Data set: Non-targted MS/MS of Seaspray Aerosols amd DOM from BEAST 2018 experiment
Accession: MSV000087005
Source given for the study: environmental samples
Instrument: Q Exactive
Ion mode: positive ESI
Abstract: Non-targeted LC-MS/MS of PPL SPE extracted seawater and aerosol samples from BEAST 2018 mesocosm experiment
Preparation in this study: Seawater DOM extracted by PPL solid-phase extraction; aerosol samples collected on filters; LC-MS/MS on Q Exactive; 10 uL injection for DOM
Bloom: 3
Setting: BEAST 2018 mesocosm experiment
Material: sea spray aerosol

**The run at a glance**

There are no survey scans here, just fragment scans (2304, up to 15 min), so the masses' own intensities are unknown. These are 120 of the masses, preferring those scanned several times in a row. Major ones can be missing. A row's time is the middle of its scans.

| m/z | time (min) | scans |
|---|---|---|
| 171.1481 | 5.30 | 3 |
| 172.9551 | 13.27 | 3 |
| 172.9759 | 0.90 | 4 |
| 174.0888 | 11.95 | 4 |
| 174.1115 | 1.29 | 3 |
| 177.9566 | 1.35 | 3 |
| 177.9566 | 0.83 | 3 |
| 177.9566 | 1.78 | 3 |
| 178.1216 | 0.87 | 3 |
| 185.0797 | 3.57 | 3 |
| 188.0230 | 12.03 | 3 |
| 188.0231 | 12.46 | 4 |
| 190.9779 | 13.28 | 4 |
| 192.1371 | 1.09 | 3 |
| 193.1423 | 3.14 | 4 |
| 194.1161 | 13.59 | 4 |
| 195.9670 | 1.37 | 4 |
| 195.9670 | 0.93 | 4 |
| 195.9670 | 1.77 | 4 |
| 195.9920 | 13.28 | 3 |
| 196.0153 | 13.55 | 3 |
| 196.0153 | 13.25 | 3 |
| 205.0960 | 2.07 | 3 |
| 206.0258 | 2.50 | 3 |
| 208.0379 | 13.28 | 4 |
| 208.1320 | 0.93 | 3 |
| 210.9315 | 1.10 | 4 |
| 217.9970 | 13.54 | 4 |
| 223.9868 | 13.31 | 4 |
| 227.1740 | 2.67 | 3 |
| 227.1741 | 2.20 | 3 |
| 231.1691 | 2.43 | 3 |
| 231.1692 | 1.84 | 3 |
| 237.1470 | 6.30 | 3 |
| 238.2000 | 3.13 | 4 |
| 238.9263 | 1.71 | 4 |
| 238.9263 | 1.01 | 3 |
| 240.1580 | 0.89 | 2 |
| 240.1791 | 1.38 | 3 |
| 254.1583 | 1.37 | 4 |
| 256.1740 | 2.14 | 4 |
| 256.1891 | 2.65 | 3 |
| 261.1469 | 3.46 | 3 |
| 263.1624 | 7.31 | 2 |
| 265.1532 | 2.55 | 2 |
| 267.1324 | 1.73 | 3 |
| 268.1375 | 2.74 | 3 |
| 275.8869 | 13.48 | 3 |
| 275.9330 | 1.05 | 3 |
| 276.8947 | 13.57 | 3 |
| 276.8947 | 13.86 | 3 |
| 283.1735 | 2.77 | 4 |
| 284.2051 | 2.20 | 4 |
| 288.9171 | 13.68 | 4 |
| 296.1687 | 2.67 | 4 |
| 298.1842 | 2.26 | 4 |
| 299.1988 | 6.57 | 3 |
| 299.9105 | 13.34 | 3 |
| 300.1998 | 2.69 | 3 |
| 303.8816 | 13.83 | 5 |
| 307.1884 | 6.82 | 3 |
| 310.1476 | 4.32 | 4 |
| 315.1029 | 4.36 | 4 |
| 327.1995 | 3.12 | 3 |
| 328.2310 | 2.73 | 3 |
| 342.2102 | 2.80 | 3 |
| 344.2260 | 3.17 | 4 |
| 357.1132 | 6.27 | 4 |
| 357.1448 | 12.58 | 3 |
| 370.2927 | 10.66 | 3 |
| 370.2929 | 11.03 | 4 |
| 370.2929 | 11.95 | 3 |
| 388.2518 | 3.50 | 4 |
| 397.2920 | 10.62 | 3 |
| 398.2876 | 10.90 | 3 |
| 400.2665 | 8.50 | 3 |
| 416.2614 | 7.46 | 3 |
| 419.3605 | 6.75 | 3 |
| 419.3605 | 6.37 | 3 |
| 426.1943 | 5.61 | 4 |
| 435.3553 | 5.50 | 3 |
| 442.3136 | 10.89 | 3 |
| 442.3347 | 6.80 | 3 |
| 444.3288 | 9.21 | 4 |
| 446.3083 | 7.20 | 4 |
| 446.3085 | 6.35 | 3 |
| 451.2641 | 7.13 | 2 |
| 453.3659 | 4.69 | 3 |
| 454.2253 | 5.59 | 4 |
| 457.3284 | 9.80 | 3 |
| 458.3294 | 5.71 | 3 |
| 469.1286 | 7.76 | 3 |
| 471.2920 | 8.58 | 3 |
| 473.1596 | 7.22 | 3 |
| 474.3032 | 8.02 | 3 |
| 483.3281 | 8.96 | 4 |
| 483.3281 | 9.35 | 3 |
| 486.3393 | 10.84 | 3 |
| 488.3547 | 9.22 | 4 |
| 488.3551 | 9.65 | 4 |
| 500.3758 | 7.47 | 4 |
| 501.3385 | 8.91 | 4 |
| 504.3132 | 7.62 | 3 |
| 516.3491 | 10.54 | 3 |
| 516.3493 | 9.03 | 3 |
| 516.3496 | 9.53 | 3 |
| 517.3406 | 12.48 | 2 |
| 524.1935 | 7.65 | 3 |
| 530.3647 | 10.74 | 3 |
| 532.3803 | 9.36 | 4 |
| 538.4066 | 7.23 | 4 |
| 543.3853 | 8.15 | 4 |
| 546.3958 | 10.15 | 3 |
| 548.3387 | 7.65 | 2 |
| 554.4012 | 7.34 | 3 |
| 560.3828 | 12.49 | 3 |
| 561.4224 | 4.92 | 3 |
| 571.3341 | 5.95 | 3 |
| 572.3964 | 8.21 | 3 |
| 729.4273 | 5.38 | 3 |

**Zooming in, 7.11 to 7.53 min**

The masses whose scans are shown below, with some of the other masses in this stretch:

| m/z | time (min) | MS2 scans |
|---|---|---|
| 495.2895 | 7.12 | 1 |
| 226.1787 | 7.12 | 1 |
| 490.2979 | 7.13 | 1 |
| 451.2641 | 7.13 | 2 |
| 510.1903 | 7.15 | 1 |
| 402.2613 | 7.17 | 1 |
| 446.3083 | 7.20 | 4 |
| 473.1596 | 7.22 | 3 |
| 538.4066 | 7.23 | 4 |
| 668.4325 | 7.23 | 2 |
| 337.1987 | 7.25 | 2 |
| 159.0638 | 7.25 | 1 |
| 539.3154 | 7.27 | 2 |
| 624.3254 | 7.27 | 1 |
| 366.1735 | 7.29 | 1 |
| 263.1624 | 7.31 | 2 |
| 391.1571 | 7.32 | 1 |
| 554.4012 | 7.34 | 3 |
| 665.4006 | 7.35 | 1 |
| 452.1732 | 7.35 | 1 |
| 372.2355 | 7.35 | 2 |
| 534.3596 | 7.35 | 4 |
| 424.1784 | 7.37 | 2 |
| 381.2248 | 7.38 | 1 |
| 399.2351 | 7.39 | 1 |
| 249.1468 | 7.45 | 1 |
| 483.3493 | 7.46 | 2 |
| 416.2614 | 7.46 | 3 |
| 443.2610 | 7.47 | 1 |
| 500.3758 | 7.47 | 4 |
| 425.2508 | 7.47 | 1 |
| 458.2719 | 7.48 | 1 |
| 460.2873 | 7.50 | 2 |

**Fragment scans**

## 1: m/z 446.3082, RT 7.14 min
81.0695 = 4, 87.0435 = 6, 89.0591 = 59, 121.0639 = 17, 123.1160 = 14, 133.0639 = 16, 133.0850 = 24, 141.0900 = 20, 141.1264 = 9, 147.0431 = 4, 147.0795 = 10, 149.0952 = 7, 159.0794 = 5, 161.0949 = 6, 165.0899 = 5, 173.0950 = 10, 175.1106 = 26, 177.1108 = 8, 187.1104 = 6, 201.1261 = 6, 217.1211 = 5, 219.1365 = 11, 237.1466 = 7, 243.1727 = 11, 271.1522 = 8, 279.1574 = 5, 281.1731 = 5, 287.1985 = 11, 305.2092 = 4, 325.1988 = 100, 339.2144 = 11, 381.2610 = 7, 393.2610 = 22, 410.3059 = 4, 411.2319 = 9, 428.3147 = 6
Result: Ion C23H44NO7+, likely [M+NH4]+ of C23H40O7; structure open. Likely class: Benzene and substituted derivatives. A better scan would help confirm this.
Peak assignments: 81.0695: C6H9+; 87.0435: C4H7O2+; 89.0591: C4H9O2+; 121.0639: C8H9O+; 123.1160: C9H15+; 133.0639: C9H9O+; 133.0850: C6H13O3+; 141.0900: C8H13O2+; 141.1264: C9H17O+; 147.0795: C10H11O+; 149.0952: C10H13O+; 159.0794: C11H11O+; 161.0949: C11H13O+; 165.0899: C10H13O2+; 173.0950: C12H13O+; 175.1106: C12H15O+; 177.1108: C8H17O4+; 187.1104: C13H15O+; 201.1261: C14H17O+; 217.1211: C14H17O2+; 219.1365: C14H19O2+; 237.1466: C14H21O3+; 243.1727: C17H23O+; 271.1522: C14H23O5+; 381.2610: C22H37O5+; 393.2610: C23H37O5+ (loss of 2 H2O + NH3)

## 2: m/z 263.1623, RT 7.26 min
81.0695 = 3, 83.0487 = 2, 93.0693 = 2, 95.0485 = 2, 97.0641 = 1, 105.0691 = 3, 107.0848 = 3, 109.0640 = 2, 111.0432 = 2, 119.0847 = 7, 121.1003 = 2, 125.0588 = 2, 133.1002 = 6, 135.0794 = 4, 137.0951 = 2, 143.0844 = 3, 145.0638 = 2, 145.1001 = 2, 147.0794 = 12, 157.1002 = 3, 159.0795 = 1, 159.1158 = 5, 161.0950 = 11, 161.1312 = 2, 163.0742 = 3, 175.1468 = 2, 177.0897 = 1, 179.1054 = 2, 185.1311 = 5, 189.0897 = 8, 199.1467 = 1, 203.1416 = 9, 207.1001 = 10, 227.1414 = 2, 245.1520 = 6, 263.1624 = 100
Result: Ion formula C16H23O3+; adduct and structure open.
Peak assignments: 81.0695: C6H9+; 83.0487: C5H7O+; 93.0693: C7H9+; 95.0485: C6H7O+; 97.0641: C6H9O+; 105.0691: C8H9+; 107.0848: C8H11+; 109.0640: C7H9O+; 111.0432: C6H7O2+; 119.0847: C9H11+; 121.1003: C9H13+; 125.0588: C7H9O2+; 133.1002: C10H13+; 135.0794: C9H11O+; 137.0951: C9H13O+; 143.0844: C11H11+; 145.0638: C10H9O+; 145.1001: C11H13+; 147.0794: C10H11O+; 157.1002: C12H13+; 159.0795: C11H11O+; 159.1158: C12H15+; 161.0950: C11H13O+; 161.1312: C12H17+; 163.0742: C10H11O2+; 175.1468: C13H19+ (loss of C3H4O3); 177.0897: C11H13O2+ (loss of C5H10O); 179.1054: C11H15O2+ (loss of C5H8O); 185.1311: C14H17+ (loss of C2H6O3); 189.0897: C12H13O2+ (loss of C4H10O); 199.1467: C15H19+ (loss of CH2O2 + H2O); 203.1416: C14H19O+ (loss of C2H4O2); 207.1001: C12H15O3+ (loss of C4H8); 227.1414: C16H19O+ (loss of 2 H2O); 245.1520: C16H21O2+ (loss of H2O); 263.1624: precursor

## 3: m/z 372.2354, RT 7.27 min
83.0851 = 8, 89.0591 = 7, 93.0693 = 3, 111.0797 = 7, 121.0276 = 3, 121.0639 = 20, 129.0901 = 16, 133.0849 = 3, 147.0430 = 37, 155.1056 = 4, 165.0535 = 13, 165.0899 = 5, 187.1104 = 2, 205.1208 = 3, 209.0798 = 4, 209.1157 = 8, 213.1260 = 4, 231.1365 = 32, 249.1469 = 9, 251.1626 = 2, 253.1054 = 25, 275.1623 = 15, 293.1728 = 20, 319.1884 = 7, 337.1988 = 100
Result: Ion C19H34NO6+, likely [M+NH4]+ of C19H30O6; structure open. Likely class: Organooxygen compounds.
Peak assignments: 83.0851: C6H11+; 89.0591: C4H9O2+; 111.0797: C7H11O+; 121.0639: C8H9O+; 129.0901: C7H13O2+; 147.0430: C9H7O2+; 155.1056: C9H15O2+; 165.0535: C9H9O3+; 165.0899: C10H13O2+; 209.1157: C12H17O3+; 275.1623: C17H23O3+; 293.1728: C17H25O4+; 319.1884: C19H27O4+ (loss of 2 H2O + NH3); 337.1988: C19H29O5+ (loss of H2O + NH3)

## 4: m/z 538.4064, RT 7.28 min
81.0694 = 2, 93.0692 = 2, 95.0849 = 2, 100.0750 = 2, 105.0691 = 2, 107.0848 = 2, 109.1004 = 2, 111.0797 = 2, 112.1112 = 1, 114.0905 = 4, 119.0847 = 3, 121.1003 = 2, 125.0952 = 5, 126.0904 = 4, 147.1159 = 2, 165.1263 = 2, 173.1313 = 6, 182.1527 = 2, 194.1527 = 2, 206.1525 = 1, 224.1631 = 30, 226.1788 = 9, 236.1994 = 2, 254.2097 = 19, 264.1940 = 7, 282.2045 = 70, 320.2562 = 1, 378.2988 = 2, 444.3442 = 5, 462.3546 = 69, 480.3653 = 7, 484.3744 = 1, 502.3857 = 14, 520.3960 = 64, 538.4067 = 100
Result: Ion formula C31H56NO6+; adduct and structure open.
Peak assignments: 114.0905: C6H12NO+; 119.0847: C9H11+; 125.0952: C8H13O+; 126.0904: C7H12NO+; 173.1313: C13H17+; 224.1631: C13H22NO2+; 226.1788: C13H24NO2+; 254.2097: C15H28NO2+; 264.1940: C16H26NO2+; 282.2045: C16H28NO3+; 444.3442: C28H46NO3+; 462.3546: C28H48NO4+ (loss of C3H8O2); 480.3653: C28H50NO5+ (loss of C3H6O); 502.3857: C31H52NO4+ (loss of 2 H2O); 520.3960: C31H54NO5+ (loss of H2O); 538.4067: precursor

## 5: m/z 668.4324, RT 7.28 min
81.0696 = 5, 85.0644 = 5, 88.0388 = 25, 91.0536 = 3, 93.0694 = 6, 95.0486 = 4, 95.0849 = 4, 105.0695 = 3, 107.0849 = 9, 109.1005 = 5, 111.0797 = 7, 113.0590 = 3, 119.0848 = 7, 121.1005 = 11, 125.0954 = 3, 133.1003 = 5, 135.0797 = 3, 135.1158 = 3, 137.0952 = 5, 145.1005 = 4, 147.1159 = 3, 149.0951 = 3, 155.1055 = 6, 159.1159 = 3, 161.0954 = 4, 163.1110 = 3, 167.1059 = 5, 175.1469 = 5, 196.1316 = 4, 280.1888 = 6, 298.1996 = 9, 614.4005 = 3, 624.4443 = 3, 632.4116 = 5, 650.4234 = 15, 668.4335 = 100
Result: Ion formula C36H62NO10+; adduct and structure open.
Peak assignments: 81.0696: C6H9+; 85.0644: C5H9O+; 88.0388: C3H6NO2+; 91.0536: C7H7+; 93.0694: C7H9+; 95.0486: C6H7O+; 95.0849: C7H11+; 105.0695: C8H9+; 107.0849: C8H11+; 109.1005: C8H13+; 111.0797: C7H11O+; 113.0590: C6H9O2+; 119.0848: C9H11+; 121.1005: C9H13+; 125.0954: C8H13O+; 133.1003: C10H13+; 135.0797: C9H11O+; 135.1158: C10H15+; 137.0952: C9H13O+; 145.1005: C11H13+; 147.1159: C11H15+; 149.0951: C10H13O+; 155.1055: C9H15O2+; 159.1159: C12H15+; 161.0954: C11H13O+; 163.1110: C11H15O+; 167.1059: C10H15O2+; 175.1469: C13H19+; 196.1316: C11H18NO2+; 280.1888: C16H26NO3+; 298.1996: C16H28NO4+; 614.4005: C36H56NO7+ (loss of 3 H2O); 624.4443: C35H62NO8+ (loss of CO2); 632.4116: C36H58NO8+ (loss of 2 H2O); 650.4234: C36H60NO9+ (loss of H2O); 668.4335: precursor

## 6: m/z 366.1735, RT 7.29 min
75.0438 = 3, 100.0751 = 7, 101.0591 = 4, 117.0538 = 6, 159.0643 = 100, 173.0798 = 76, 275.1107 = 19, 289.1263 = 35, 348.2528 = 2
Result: Ion formula C15H28NO9+; adduct and structure open.
Peak assignments: 117.0538: C5H9O3+; 159.0643: C7H11O4+; 173.0798: C8H13O4+; 275.1107: C12H19O7+ (loss of C3H9NO2); 289.1263: C13H21O7+ (loss of C2H7NO2)

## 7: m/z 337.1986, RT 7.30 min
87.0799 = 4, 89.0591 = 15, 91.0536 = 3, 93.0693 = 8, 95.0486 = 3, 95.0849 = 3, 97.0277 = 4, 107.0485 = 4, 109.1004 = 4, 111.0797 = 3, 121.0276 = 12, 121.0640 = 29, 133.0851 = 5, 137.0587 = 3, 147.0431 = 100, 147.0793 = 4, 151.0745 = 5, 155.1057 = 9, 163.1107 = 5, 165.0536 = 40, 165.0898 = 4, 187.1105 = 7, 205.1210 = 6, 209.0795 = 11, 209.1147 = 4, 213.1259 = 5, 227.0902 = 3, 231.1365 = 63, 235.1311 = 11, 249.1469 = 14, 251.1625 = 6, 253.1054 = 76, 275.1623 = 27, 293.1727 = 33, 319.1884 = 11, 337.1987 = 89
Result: Tentative composition C19H29O5+.
Peak assignments: 87.0799: C5H11O+; 93.0693: C7H9+; 97.0277: C5H5O2+; 121.0276: C7H5O2+; 121.0640: C8H9O+; 147.0431: C9H7O2+; 151.0745: C9H11O2+; 155.1057: C9H15O2+; 163.1107: C11H15O+; 165.0536: C9H9O3+; 165.0898: C10H13O2+; 187.1105: C13H15O+; 205.1210: C13H17O2+; 209.0795: C11H13O4+; 231.1365: C15H19O2+; 235.1311: C14H19O3+; 249.1469: C15H21O3+ (loss of C4H8O2); 251.1625: C15H23O3+ (loss of C4H6O2); 253.1054: C13H17O5+ (loss of C6H12); 275.1623: C17H23O3+ (loss of C2H6O2); 293.1727: C17H25O4+ (loss of C2H4O); 319.1884: C19H27O4+ (loss of H2O); 337.1987: precursor

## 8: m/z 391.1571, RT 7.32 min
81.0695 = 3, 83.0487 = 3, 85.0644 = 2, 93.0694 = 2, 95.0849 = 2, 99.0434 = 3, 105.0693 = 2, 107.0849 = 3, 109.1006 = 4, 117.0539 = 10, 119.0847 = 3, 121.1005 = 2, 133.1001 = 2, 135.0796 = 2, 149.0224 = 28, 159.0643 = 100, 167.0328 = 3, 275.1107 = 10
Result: Best formula C17H26O10 as [M+H]+; not identified further.
Peak assignments: 117.0539: C5H9O3+; 149.0224: C8H5O3+; 159.0643: C7H11O4+; 275.1107: C12H19O7+

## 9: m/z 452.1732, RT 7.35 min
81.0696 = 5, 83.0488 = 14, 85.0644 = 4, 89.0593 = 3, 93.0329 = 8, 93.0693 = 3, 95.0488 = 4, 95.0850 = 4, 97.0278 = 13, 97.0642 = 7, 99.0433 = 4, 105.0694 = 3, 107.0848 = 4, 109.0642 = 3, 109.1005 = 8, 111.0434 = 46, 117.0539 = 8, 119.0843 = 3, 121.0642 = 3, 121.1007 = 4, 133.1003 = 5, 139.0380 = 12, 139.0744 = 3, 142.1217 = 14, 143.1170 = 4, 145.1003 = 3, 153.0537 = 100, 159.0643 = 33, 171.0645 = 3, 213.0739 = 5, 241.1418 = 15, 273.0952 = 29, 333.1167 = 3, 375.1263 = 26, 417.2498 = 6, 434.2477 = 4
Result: Ion formula C18H30NO12+; adduct and structure open.
Peak assignments: 81.0696: C6H9+; 83.0488: C5H7O+; 93.0329: C6H5O+; 97.0278: C5H5O2+; 97.0642: C6H9O+; 107.0848: C8H11+; 109.1005: C8H13+; 111.0434: C6H7O2+; 117.0539: C5H9O3+; 133.1003: C10H13+; 139.0380: C7H7O3+; 153.0537: C8H9O3+; 159.0643: C7H11O4+; 213.0739: C10H13O5+; 241.1418: C13H21O4+; 273.0952: C12H17O7+; 375.1263: C16H23O10+ (loss of C2H7NO2)

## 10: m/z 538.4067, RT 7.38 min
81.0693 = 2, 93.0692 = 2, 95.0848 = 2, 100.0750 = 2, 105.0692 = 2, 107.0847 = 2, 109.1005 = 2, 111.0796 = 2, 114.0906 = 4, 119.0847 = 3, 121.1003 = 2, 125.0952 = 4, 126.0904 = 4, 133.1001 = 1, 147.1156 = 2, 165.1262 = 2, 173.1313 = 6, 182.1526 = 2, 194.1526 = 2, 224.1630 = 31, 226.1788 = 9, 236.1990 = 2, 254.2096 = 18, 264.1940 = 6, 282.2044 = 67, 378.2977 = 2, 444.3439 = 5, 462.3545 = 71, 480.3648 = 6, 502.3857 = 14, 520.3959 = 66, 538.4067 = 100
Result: Ion formula C31H56NO6+; adduct and structure open.
Peak assignments: 114.0906: C6H12NO+; 119.0847: C9H11+; 125.0952: C8H13O+; 126.0904: C7H12NO+; 173.1313: C13H17+; 224.1630: C13H22NO2+; 226.1788: C13H24NO2+; 254.2096: C15H28NO2+; 264.1940: C16H26NO2+; 282.2044: C16H28NO3+; 444.3439: C28H46NO3+; 462.3545: C28H48NO4+ (loss of C3H8O2); 480.3648: C28H50NO5+ (loss of C3H6O); 502.3857: C31H52NO4+ (loss of 2 H2O); 520.3959: C31H54NO5+ (loss of H2O); 538.4067: precursor

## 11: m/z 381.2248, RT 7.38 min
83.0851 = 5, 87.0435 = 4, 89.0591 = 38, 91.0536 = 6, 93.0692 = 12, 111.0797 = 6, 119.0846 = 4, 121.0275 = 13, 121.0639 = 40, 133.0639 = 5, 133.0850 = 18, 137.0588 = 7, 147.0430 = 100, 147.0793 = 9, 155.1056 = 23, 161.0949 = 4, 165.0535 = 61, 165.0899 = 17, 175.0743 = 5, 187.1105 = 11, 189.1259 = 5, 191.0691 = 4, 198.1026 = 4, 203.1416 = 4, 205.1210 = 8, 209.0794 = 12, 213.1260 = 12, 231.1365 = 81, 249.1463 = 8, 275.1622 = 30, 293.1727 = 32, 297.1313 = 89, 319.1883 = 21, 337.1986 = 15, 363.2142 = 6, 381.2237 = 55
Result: Ion formula C21H33O6+; adduct and structure open.
Peak assignments: 83.0851: C6H11+; 91.0536: C7H7+; 93.0692: C7H9+; 111.0797: C7H11O+; 121.0275: C7H5O2+; 121.0639: C8H9O+; 133.0639: C9H9O+; 137.0588: C8H9O2+; 147.0430: C9H7O2+; 147.0793: C10H11O+; 155.1056: C9H15O2+; 165.0535: C9H9O3+; 165.0899: C10H13O2+; 175.0743: C11H11O2+; 187.1105: C13H15O+; 189.1259: C13H17O+; 203.1416: C14H19O+; 205.1210: C13H17O2+; 209.0794: C11H13O4+; 231.1365: C15H19O2+; 249.1463: C15H21O3+; 275.1622: C17H23O3+; 293.1727: C17H25O4+ (loss of C4H8O2); 297.1313: C15H21O6+ (loss of C6H12); 319.1883: C19H27O4+ (loss of C2H6O2); 337.1986: C19H29O5+ (loss of C2H4O); 363.2142: C21H31O5+ (loss of H2O); 381.2237: precursor

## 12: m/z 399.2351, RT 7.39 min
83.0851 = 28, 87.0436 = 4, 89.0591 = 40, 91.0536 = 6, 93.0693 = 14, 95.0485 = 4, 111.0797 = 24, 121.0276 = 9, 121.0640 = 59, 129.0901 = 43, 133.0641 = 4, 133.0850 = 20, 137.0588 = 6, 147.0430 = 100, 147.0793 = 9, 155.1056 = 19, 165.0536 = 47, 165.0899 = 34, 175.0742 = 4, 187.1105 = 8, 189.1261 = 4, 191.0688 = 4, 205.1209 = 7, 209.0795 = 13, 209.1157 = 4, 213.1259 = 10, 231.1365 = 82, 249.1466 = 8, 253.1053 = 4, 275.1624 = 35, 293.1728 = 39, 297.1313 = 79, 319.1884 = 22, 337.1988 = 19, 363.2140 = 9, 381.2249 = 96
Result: Ion formula C21H35O7+; adduct and structure open. Likely class: Organooxygen compounds.
Peak assignments: 83.0851: C6H11+; 87.0436: C4H7O2+; 89.0591: C4H9O2+; 91.0536: C7H7+; 93.0693: C7H9+; 95.0485: C6H7O+; 111.0797: C7H11O+; 121.0276: C7H5O2+; 121.0640: C8H9O+; 129.0901: C7H13O2+; 133.0850: C6H13O3+; 137.0588: C8H9O2+; 147.0430: C9H7O2+; 147.0793: C10H11O+; 155.1056: C9H15O2+; 165.0536: C9H9O3+; 165.0899: C10H13O2+; 175.0742: C11H11O2+; 187.1105: C13H15O+; 189.1261: C13H17O+; 191.0688: C11H11O3+; 205.1209: C13H17O2+; 209.0795: C11H13O4+; 209.1157: C12H17O3+; 213.1259: C15H17O+; 249.1466: C15H21O3+; 253.1053: C13H17O5+; 293.1728: C17H25O4+; 297.1313: C15H21O6+; 319.1884: C19H27O4+; 337.1988: C19H29O5+ (loss of C2H6O2); 363.2140: C21H31O5+ (loss of 2 H2O); 381.2249: C21H33O6+ (loss of H2O)

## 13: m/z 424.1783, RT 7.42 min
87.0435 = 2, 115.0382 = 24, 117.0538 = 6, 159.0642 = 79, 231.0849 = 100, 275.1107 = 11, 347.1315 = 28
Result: Ion C17H30NO11+, likely [M+NH4]+ of C17H26O11; structure open. Likely class: Carboxylic acids and derivatives.
Peak assignments: 115.0382: C5H7O3+; 117.0538: C5H9O3+; 159.0642: C7H11O4+; 231.0849: C10H15O6+; 275.1107: C12H19O7+; 347.1315: C15H23O9+ (loss of C2H7NO2)

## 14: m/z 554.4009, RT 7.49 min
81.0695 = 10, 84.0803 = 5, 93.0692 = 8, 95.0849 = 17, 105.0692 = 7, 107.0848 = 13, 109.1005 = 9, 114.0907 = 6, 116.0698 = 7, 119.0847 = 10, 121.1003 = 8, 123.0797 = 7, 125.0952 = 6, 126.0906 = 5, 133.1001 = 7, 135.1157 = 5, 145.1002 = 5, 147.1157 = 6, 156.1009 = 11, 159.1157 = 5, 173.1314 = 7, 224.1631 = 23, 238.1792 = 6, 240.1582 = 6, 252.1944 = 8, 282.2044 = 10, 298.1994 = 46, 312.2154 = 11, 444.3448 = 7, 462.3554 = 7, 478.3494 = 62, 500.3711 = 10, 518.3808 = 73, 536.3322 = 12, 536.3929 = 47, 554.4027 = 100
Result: Ion formula C31H56NO7+; adduct and structure open.
Peak assignments: 81.0695: C6H9+; 84.0803: C5H10N+; 93.0692: C7H9+; 95.0849: C7H11+; 105.0692: C8H9+; 107.0848: C8H11+; 109.1005: C8H13+; 114.0907: C6H12NO+; 116.0698: C5H10NO2+; 119.0847: C9H11+; 121.1003: C9H13+; 123.0797: C8H11O+; 125.0952: C8H13O+; 126.0906: C7H12NO+; 133.1001: C10H13+; 135.1157: C10H15+; 145.1002: C11H13+; 147.1157: C11H15+; 156.1009: C8H14NO2+; 159.1157: C12H15+; 173.1314: C13H17+; 224.1631: C13H22NO2+; 238.1792: C14H24NO2+; 240.1582: C13H22NO3+; 252.1944: C15H26NO2+; 282.2044: C16H28NO3+; 298.1994: C16H28NO4+; 312.2154: C17H30NO4+; 444.3448: C28H46NO3+; 462.3554: C28H48NO4+ (loss of C3H8O3); 478.3494: C28H48NO5+ (loss of C3H8O2); 500.3711: C31H50NO4+ (loss of 3 H2O); 518.3808: C31H52NO5+ (loss of 2 H2O); 536.3929: C31H54NO6+ (loss of H2O); 554.4027: precursor

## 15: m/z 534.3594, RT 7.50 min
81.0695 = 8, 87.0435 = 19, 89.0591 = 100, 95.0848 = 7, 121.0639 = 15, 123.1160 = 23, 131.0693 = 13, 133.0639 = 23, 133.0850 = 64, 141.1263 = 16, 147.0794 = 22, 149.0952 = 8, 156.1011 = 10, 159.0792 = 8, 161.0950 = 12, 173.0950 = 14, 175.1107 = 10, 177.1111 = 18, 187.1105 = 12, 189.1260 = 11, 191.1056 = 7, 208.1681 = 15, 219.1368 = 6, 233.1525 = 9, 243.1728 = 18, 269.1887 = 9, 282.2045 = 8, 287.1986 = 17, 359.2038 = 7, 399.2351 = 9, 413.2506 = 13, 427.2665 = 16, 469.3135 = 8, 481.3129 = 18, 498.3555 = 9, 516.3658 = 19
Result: Ion C27H52NO9+, likely [M+NH4]+ of C27H48O9; structure open.
Peak assignments: 81.0695: C6H9+; 87.0435: C4H7O2+; 89.0591: C4H9O2+; 95.0848: C7H11+; 121.0639: C8H9O+; 123.1160: C9H15+; 131.0693: C6H11O3+; 133.0639: C9H9O+; 133.0850: C6H13O3+; 141.1263: C9H17O+; 147.0794: C10H11O+; 149.0952: C10H13O+; 156.1011: C8H14NO2+; 159.0792: C11H11O+; 161.0950: C11H13O+; 173.0950: C12H13O+; 175.1107: C12H15O+; 177.1111: C8H17O4+; 187.1105: C13H15O+; 189.1260: C13H17O+; 191.1056: C12H15O2+; 208.1681: C13H22NO+; 219.1368: C14H19O2+; 233.1525: C15H21O2+; 243.1728: C17H23O+; 269.1887: C19H25O+; 282.2045: C16H28NO3+; 287.1986: C19H27O2+; 359.2038: C18H31O7+; 469.3135: C26H45O7+; 481.3129: C27H45O7+ (loss of 2 H2O + NH3)

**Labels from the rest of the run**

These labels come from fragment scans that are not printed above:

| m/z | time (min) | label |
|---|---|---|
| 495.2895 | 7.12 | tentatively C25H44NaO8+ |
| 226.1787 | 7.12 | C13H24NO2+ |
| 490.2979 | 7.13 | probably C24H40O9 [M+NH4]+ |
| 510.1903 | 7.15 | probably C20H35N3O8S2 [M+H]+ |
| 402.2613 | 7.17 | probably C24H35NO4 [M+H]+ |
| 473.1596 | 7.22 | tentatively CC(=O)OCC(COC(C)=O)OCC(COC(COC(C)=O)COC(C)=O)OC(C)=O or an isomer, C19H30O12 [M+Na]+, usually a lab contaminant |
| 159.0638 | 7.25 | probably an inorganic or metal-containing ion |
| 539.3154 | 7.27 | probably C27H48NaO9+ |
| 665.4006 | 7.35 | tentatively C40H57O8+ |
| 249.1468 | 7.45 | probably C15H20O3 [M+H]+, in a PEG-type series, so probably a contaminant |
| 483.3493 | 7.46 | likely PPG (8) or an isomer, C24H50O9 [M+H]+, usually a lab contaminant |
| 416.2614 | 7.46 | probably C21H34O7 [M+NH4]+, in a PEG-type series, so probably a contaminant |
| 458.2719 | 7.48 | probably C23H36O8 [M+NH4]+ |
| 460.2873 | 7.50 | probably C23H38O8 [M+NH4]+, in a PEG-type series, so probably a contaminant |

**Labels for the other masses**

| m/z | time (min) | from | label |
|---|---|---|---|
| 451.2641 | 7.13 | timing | probably [M+Na]+ of the molecule that gives 446.3083 (C23H40O7) |
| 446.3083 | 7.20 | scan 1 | probably C23H40O7 [M+NH4]+ |
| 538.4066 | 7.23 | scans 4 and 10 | C31H56NO6+ |
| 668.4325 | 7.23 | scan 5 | C36H62NO10+ |
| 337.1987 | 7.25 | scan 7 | tentatively C19H29O5+, in a PEG-type series, so probably a contaminant |
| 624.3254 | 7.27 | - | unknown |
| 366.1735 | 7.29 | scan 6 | C15H28NO9+ |
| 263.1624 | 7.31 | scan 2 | C16H23O3+ |
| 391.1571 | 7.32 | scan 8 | probably C17H26O10 [M+H]+ |
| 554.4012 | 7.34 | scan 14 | C31H56NO7+ |
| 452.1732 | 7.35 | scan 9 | C18H30NO12+ |
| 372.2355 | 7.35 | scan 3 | probably C19H30O6 [M+NH4]+, in a PEG-type series, so probably a contaminant |
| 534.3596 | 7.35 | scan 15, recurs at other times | probably C27H48O9 [M+NH4]+ (perhaps background, or a peak's tail) |
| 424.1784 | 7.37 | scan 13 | probably C17H26O11 [M+NH4]+ |
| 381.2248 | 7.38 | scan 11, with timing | probably [M+H-H2O]+ of the molecule that gives 416.2614 (C21H34O7), in a PEG-type series, so probably a contaminant |
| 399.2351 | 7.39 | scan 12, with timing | probably [M+H]+ of the molecule that gives 416.2614 (C21H34O7), in a PEG-type series, so probably a contaminant |
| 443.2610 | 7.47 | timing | probably [M+H]+ of the molecule that gives 460.2873 (C23H38O8), in a PEG-type series, so probably a contaminant |
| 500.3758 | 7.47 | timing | probably [M+NH4]+ of the molecule that gives 483.3493 (likely PPG (8) or an isomer), usually a lab contaminant |
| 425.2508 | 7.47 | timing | probably [M+H-H2O]+ of the molecule that gives 460.2873 (C23H38O8), in a PEG-type series, so probably a contaminant |

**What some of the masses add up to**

- At 7.20 min, 2 masses probably come from one molecule, C23H40O7: 446.3083 [M+NH4]+ and 451.2641 [M+Na]+.
- At 7.46 min, 2 masses probably come from one molecule, likely PPG (8) or an isomer (C24H50O9), usually a lab contaminant: 483.3493 [M+H]+ and 500.3758 [M+NH4]+.
- At 7.46 min, 3 masses probably come from one molecule, C21H34O7, in a PEG-type series, so probably a contaminant: 416.2614 [M+NH4]+, 399.2351 [M+H]+ and 381.2248 [M+H-H2O]+.
- At 7.50 min, 3 masses probably come from one molecule, C23H38O8, in a PEG-type series, so probably a contaminant: 460.2873 [M+NH4]+, 443.2610 [M+H]+ and 425.2508 [M+H-H2O]+.